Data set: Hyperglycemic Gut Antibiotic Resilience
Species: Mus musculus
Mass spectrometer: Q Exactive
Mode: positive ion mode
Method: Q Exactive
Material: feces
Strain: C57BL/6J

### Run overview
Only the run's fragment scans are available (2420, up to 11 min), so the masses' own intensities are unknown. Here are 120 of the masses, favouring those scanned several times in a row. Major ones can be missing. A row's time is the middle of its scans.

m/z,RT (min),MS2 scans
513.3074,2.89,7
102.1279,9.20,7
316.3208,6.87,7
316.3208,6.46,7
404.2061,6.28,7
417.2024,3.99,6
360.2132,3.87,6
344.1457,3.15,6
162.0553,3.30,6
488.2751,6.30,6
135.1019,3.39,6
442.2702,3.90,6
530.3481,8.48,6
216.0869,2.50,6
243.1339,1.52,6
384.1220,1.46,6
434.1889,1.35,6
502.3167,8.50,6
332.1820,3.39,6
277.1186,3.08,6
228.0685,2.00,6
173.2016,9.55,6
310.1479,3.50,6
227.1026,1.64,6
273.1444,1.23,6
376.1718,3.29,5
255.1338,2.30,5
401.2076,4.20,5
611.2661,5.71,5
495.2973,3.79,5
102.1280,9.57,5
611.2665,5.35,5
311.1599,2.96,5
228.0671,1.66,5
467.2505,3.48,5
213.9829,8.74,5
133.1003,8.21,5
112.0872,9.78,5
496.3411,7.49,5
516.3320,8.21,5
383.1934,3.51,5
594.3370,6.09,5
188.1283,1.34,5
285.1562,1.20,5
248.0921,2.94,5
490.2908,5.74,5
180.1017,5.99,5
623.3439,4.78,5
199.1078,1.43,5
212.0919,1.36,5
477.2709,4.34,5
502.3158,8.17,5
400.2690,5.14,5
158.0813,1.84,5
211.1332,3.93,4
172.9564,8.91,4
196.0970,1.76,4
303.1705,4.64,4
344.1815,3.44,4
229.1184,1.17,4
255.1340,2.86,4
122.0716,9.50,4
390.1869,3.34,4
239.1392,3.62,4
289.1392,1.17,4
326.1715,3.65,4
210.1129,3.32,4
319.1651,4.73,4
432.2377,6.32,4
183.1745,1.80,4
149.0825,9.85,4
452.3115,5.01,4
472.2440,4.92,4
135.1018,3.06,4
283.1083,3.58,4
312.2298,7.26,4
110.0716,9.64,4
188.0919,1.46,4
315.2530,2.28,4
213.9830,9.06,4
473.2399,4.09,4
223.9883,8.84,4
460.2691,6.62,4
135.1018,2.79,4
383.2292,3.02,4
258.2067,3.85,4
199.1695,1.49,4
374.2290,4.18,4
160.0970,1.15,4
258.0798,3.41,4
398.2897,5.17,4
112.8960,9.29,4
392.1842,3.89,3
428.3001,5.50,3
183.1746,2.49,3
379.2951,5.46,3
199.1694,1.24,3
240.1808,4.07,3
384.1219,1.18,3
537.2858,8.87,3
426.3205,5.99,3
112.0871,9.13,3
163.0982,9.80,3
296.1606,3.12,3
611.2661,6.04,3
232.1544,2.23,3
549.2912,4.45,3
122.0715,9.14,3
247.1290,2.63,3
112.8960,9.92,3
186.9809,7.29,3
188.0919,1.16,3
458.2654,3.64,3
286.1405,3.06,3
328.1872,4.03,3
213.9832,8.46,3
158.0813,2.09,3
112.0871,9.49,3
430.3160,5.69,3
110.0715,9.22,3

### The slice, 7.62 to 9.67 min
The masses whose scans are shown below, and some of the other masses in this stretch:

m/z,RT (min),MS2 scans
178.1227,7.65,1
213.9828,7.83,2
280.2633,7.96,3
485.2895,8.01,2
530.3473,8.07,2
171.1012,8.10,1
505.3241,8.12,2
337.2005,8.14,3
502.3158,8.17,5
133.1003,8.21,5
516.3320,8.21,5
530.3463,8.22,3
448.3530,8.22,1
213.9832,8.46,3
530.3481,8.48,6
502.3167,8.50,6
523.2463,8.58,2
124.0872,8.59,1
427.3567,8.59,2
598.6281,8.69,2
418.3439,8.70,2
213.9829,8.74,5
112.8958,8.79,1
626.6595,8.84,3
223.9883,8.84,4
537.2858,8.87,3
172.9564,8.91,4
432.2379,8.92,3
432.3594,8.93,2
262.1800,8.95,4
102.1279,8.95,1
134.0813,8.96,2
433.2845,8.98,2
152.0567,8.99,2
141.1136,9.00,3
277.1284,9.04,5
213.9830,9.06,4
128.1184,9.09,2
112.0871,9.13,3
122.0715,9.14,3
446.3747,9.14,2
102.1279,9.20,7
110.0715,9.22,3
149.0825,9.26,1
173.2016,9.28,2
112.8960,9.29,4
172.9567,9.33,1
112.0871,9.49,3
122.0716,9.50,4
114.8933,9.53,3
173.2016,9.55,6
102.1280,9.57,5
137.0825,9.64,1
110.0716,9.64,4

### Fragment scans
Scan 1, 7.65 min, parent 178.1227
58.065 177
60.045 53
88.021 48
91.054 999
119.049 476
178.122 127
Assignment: The ion is C11H16NO+.
Peak assignments:
  178.122 = C11H16NO+ (precursor)
  119.049 = C8H7O+
  91.054 = C7H7+
  60.045 = C2H6NO+
  58.065 = C3H8N+

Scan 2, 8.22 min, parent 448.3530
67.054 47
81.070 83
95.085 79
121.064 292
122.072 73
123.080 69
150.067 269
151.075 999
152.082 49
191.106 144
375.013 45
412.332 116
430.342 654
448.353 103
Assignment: Formula C26H45N3O3 ([M+H]+), rings plus double bonds: 6. No structure assigned.
Peak assignments:
  448.353 = C26H46N3O3+ (precursor)
  430.342 = C26H44N3O2+
  412.332 = C26H42N3O+
  152.082 = C7H10N3O+
  151.075 = C9H11O2+
  150.067 = C7H8N3O+
  123.080 = C8H11O+
  121.064 = C8H9O+
  95.085 = C7H11+
  81.070 = C6H9+
  67.054 = C5H7+

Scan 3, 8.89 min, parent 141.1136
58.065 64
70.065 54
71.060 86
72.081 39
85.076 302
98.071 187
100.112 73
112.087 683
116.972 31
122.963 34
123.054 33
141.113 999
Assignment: Putatively Methenamine (C6H12N4, [M+H]+): C1N2CN3CN1CN(C2)C3.
Peak assignments:
  141.113 = C6H13N4+ (precursor)
  112.087 = C5H10N3+
  98.071 = C4H8N3+
  85.076 = C4H9N2+
  71.060 = C3H7N2+
  58.065 = C3H8N+

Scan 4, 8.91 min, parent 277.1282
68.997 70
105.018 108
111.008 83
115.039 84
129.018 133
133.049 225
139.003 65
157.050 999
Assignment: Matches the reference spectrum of Triethyl citrate. Formula C12H20O7, ion [M+H]+, structure CCOC(=O)CC(O)(CC(=O)OCC)C(=O)OCC.
Peak assignments:
  157.050 = C7H9O4+
  133.049 = C5H9O4+
  129.018 = C5H5O4+
  115.039 = C5H7O3+
  111.008 = C5H3O3+
  105.018 = C3H5O4+
  68.997 = C3HO2+

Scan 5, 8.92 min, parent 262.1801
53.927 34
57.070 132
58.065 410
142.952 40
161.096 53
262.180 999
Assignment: The ion is C16H24NO2+.
Peak assignments:
  262.180 = C16H24NO2+ (precursor)
  161.096 = C11H13O+
  58.065 = C3H8N+
  57.070 = C4H9+

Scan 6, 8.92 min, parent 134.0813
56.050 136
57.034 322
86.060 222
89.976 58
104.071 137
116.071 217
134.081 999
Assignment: Ion C5H12NO3+, likely [M+H]+ of C5H11NO3; structure open.
Chance of each structure for C5H11NO3 [M+H]+:
  [4-(hydroxymethyl)-1,3-oxazolidin-4-yl]methanol, OCC1(CO)COCN1 (30%)
  6-amino-1,3-dioxepan-5-ol, NC1COCOCC1O (5%)
  not listed (65%)
Peak assignments:
  134.081 = C5H12NO3+ (precursor)
  116.071 = C5H10NO2+
  104.071 = C4H10NO2+
  86.060 = C4H8NO+
  57.034 = C3H5O+
  56.050 = C3H6N+

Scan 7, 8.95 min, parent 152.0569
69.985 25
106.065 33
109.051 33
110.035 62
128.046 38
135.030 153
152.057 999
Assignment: The ion is C5H6N5O+. Class: Imidazopyrimidines.
Peak assignments:
  152.057 = C5H6N5O+ (precursor)
  135.030 = C5H3N4O+
  110.035 = C4H4N3O+
  109.051 = C4H5N4+

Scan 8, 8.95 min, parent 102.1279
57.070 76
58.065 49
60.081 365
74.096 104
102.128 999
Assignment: The ion is C6H16N+.
Peak assignments:
  102.128 = C6H16N+ (precursor)
  74.096 = C4H12N+
  60.081 = C3H10N+
  58.065 = C3H8N+
  57.070 = C4H9+

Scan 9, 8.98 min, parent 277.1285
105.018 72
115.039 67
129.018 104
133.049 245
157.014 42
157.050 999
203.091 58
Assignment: [M+H]+, C12H20O7, CCOC(=O)CC(O)(CC(=O)OCC)C(=O)OCC, Triethyl citrate [level 2].
Peak assignments:
  203.091 = C9H15O5+
  157.050 = C7H9O4+
  133.049 = C5H9O4+
  129.018 = C5H5O4+
  115.039 = C5H7O3+
  105.018 = C3H5O4+

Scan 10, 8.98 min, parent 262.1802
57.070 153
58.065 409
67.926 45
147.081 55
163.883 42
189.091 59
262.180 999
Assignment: The ion is C16H24NO2+.
Peak assignments:
  262.180 = C16H24NO2+ (precursor)
  189.091 = C12H13O2+
  147.081 = C10H11O+
  58.065 = C3H8N+
  57.070 = C4H9+

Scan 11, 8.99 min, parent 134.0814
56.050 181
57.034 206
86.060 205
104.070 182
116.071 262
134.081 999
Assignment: Ion C5H12NO3+, likely [M+H]+ of C5H11NO3; structure open.
Chance of each structure for C5H11NO3 [M+H]+:
  [4-(hydroxymethyl)-1,3-oxazolidin-4-yl]methanol, OCC1(CO)COCN1 (30%)
  6-amino-1,3-dioxepan-5-ol, NC1COCOCC1O (5%)
  not listed (65%)
Peak assignments:
  134.081 = C5H12NO3+ (precursor)
  116.071 = C5H10NO2+
  104.070 = C4H10NO2+
  86.060 = C4H8NO+
  57.034 = C3H5O+
  56.050 = C3H6N+

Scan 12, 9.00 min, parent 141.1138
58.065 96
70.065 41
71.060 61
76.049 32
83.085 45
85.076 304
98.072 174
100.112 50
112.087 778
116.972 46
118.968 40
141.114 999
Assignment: [M+H]+ of Methenamine (C6H12N4); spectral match. C1N2CN3CN1CN(C2)C3.
Peak assignments:
  141.114 = C6H13N4+ (precursor)
  112.087 = C5H10N3+
  98.072 = C4H8N3+
  85.076 = C4H9N2+
  71.060 = C3H7N2+
  58.065 = C3H8N+

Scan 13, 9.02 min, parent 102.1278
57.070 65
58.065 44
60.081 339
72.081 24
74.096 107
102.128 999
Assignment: The ion is C6H16N+.
Peak assignments:
  102.128 = C6H16N+ (precursor)
  74.096 = C4H12N+
  72.081 = C4H10N+
  60.081 = C3H10N+
  58.065 = C3H8N+
  57.070 = C4H9+

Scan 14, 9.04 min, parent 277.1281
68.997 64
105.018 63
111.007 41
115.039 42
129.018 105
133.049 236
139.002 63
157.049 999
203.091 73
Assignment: Triethyl citrate, C12H20O7, [M+H]+, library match (level 2). SMILES CCOC(=O)CC(O)(CC(=O)OCC)C(=O)OCC.
Peak assignments:
  203.091 = C9H15O5+
  157.049 = C7H9O4+
  133.049 = C5H9O4+
  129.018 = C5H5O4+
  115.039 = C5H7O3+
  111.007 = C5H3O3+
  105.018 = C3H5O4+
  68.997 = C3HO2+

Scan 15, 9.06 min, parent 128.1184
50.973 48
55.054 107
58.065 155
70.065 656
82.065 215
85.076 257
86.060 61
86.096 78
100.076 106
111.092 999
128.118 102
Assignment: Ion C6H14N3+, likely [M+H]+ of C6H13N3; structure open.
Chance of each structure for C6H13N3 [M+H]+:
  2-(2-methyl-4,5-dihydroimidazol-1-yl)ethanamine, CC1=NCCN1CCN (23%)
  (2-methyl-1,4,5,6-tetrahydropyrimidin-6-yl)methanamine, CC1=NCCC(CN)N1 (6%)
  2,6-dimethyl-1,4,5,6-tetrahydropyrimidin-4-amine, CC1=NC(N)CC(C)N1 (4%)
  not listed (67%)
Peak assignments:
  128.118 = C6H14N3+ (precursor)
  111.092 = C6H11N2+
  86.096 = C5H12N+
  85.076 = C4H9N2+
  82.065 = C5H8N+
  70.065 = C4H8N+
  58.065 = C3H8N+
  55.054 = C4H7+

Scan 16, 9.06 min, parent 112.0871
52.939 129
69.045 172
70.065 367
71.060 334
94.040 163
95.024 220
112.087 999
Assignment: The ion is C5H10N3+. May be an in-source fragment.
Peak assignments:
  112.087 = C5H10N3+ (precursor)
  71.060 = C3H7N2+
  70.065 = C4H8N+
  69.045 = C3H5N2+

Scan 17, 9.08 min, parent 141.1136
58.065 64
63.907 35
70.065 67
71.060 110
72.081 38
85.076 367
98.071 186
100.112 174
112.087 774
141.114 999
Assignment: Putatively Methenamine (C6H12N4, [M+H]+): C1N2CN3CN1CN(C2)C3.
Peak assignments:
  141.114 = C6H13N4+ (precursor)
  112.087 = C5H10N3+
  98.071 = C4H8N3+
  85.076 = C4H9N2+
  71.060 = C3H7N2+
  58.065 = C3H8N+

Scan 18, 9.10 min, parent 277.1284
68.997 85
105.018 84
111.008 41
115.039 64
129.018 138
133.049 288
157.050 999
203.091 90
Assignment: Neutral formula C12H20O7 ([M+H]+); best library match Triethyl citrate, SMILES O(CC)C(=O)CC(O)(CC(=O)OCC)C(=O)OCC.
Peak assignments:
  203.091 = C9H15O5+
  157.050 = C7H9O4+
  133.049 = C5H9O4+
  129.018 = C5H5O4+
  115.039 = C5H7O3+
  111.008 = C5H3O3+
  105.018 = C3H5O4+
  68.997 = C3HO2+

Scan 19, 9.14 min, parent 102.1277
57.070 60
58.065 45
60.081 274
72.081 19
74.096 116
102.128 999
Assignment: The ion is C6H16N+.
Peak assignments:
  102.128 = C6H16N+ (precursor)
  74.096 = C4H12N+
  72.081 = C4H10N+
  60.081 = C3H10N+
  58.065 = C3H8N+
  57.070 = C4H9+

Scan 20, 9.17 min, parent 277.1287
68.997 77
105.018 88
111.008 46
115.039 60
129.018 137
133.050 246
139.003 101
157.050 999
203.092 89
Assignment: [M+H]+, C12H20O7, CCOC(=O)CC(O)(CC(=O)OCC)C(=O)OCC, Triethyl citrate [level 2].
Peak assignments:
  203.092 = C9H15O5+
  157.050 = C7H9O4+
  133.050 = C5H9O4+
  129.018 = C5H5O4+
  115.039 = C5H7O3+
  111.008 = C5H3O3+
  105.018 = C3H5O4+
  68.997 = C3HO2+

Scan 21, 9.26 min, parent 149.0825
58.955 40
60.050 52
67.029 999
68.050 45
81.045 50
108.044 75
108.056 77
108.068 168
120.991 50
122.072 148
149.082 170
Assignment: The ion is C7H9N4+.
Peak assignments:
  149.082 = C7H9N4+ (precursor)
  122.072 = C6H8N3+
  108.068 = C6H8N2+•
  108.056 = C5H6N3+
  81.045 = C4H5N2+
  68.050 = C4H6N+
  67.029 = C3H3N2+

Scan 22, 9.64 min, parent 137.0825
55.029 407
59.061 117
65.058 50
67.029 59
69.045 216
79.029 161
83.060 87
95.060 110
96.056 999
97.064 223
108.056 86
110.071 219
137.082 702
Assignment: The ion is C6H9N4+.
Peak assignments:
  137.082 = C6H9N4+ (precursor)
  110.071 = C5H8N3+
  108.056 = C5H6N3+
  96.056 = C4H6N3+
  95.060 = C5H7N2+
  83.060 = C4H7N2+
  79.029 = C4H3N2+
  69.045 = C3H5N2+
  67.029 = C3H3N2+
  59.061 = C2H7N2+
  55.029 = C2H3N2+

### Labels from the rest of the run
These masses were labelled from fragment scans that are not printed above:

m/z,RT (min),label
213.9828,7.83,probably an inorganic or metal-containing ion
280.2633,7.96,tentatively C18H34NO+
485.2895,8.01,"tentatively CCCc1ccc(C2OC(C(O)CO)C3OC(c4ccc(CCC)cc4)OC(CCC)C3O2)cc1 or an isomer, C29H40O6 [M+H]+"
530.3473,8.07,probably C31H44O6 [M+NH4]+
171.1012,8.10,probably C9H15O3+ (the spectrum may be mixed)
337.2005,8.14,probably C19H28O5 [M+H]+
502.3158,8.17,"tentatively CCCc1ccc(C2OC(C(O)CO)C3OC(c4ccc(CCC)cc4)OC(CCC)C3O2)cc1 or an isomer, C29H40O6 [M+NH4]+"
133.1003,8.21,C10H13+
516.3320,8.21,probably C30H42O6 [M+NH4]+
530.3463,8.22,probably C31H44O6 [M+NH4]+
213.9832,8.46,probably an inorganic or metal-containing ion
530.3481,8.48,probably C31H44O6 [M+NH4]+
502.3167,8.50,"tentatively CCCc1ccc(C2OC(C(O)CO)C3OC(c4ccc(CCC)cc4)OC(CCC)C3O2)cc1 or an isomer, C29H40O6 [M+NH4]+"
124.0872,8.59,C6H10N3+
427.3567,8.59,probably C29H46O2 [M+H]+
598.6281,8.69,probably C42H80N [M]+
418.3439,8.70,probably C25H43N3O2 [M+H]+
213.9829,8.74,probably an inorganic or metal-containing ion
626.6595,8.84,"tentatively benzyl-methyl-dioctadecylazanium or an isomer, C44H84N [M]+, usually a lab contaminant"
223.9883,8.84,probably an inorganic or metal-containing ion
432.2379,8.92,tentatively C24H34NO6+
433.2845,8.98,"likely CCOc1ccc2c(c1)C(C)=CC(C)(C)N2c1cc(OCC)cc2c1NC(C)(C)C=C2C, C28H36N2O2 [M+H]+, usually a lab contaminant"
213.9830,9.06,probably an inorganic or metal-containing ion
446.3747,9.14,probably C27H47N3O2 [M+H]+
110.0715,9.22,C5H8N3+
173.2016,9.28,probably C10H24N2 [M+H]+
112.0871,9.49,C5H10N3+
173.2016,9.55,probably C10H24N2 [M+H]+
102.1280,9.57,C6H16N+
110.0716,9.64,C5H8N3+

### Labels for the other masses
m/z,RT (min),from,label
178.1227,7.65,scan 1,C11H16NO+
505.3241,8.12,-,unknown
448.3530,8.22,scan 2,probably C26H45N3O3 [M+H]+
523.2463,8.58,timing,probably [M+K]+ of the molecule that gives 502.3167 (C29H40O6)
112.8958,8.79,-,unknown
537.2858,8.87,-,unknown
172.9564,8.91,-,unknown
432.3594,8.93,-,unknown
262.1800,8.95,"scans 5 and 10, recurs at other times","C16H24NO2+ (perhaps background, or a peak's tail)"
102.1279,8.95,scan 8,C6H16N+
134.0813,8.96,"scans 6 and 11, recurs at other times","probably C5H11NO3 [M+H]+ (perhaps background, or a peak's tail)"
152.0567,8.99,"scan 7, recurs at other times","C5H6N5O+ (perhaps background, or a peak's tail)"
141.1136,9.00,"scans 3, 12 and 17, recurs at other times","putatively Methenamine, C6H12N4 [M+H]+, usually a lab contaminant (perhaps background, or a peak's tail)"
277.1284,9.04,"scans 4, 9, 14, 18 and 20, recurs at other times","putatively Triethyl citrate, C12H20O7 [M+H]+, usually a lab contaminant (perhaps background, or a peak's tail)"
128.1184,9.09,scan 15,probably C6H13N3 [M+H]+
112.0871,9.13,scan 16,C5H10N3+
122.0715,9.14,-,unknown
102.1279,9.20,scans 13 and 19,C6H16N+
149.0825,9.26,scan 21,C7H9N4+
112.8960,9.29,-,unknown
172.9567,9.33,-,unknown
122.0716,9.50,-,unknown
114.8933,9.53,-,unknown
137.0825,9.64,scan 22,C6H9N4+

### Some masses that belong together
- At 8.50 min, 2 masses probably come from one molecule, tentatively CCCc1ccc(C2OC(C(O)CO)C3OC(c4ccc(CCC)cc4)OC(CCC)C3O2)cc1 or an isomer (C29H40O6): 502.3167 [M+NH4]+ and 523.2463 [M+K]+.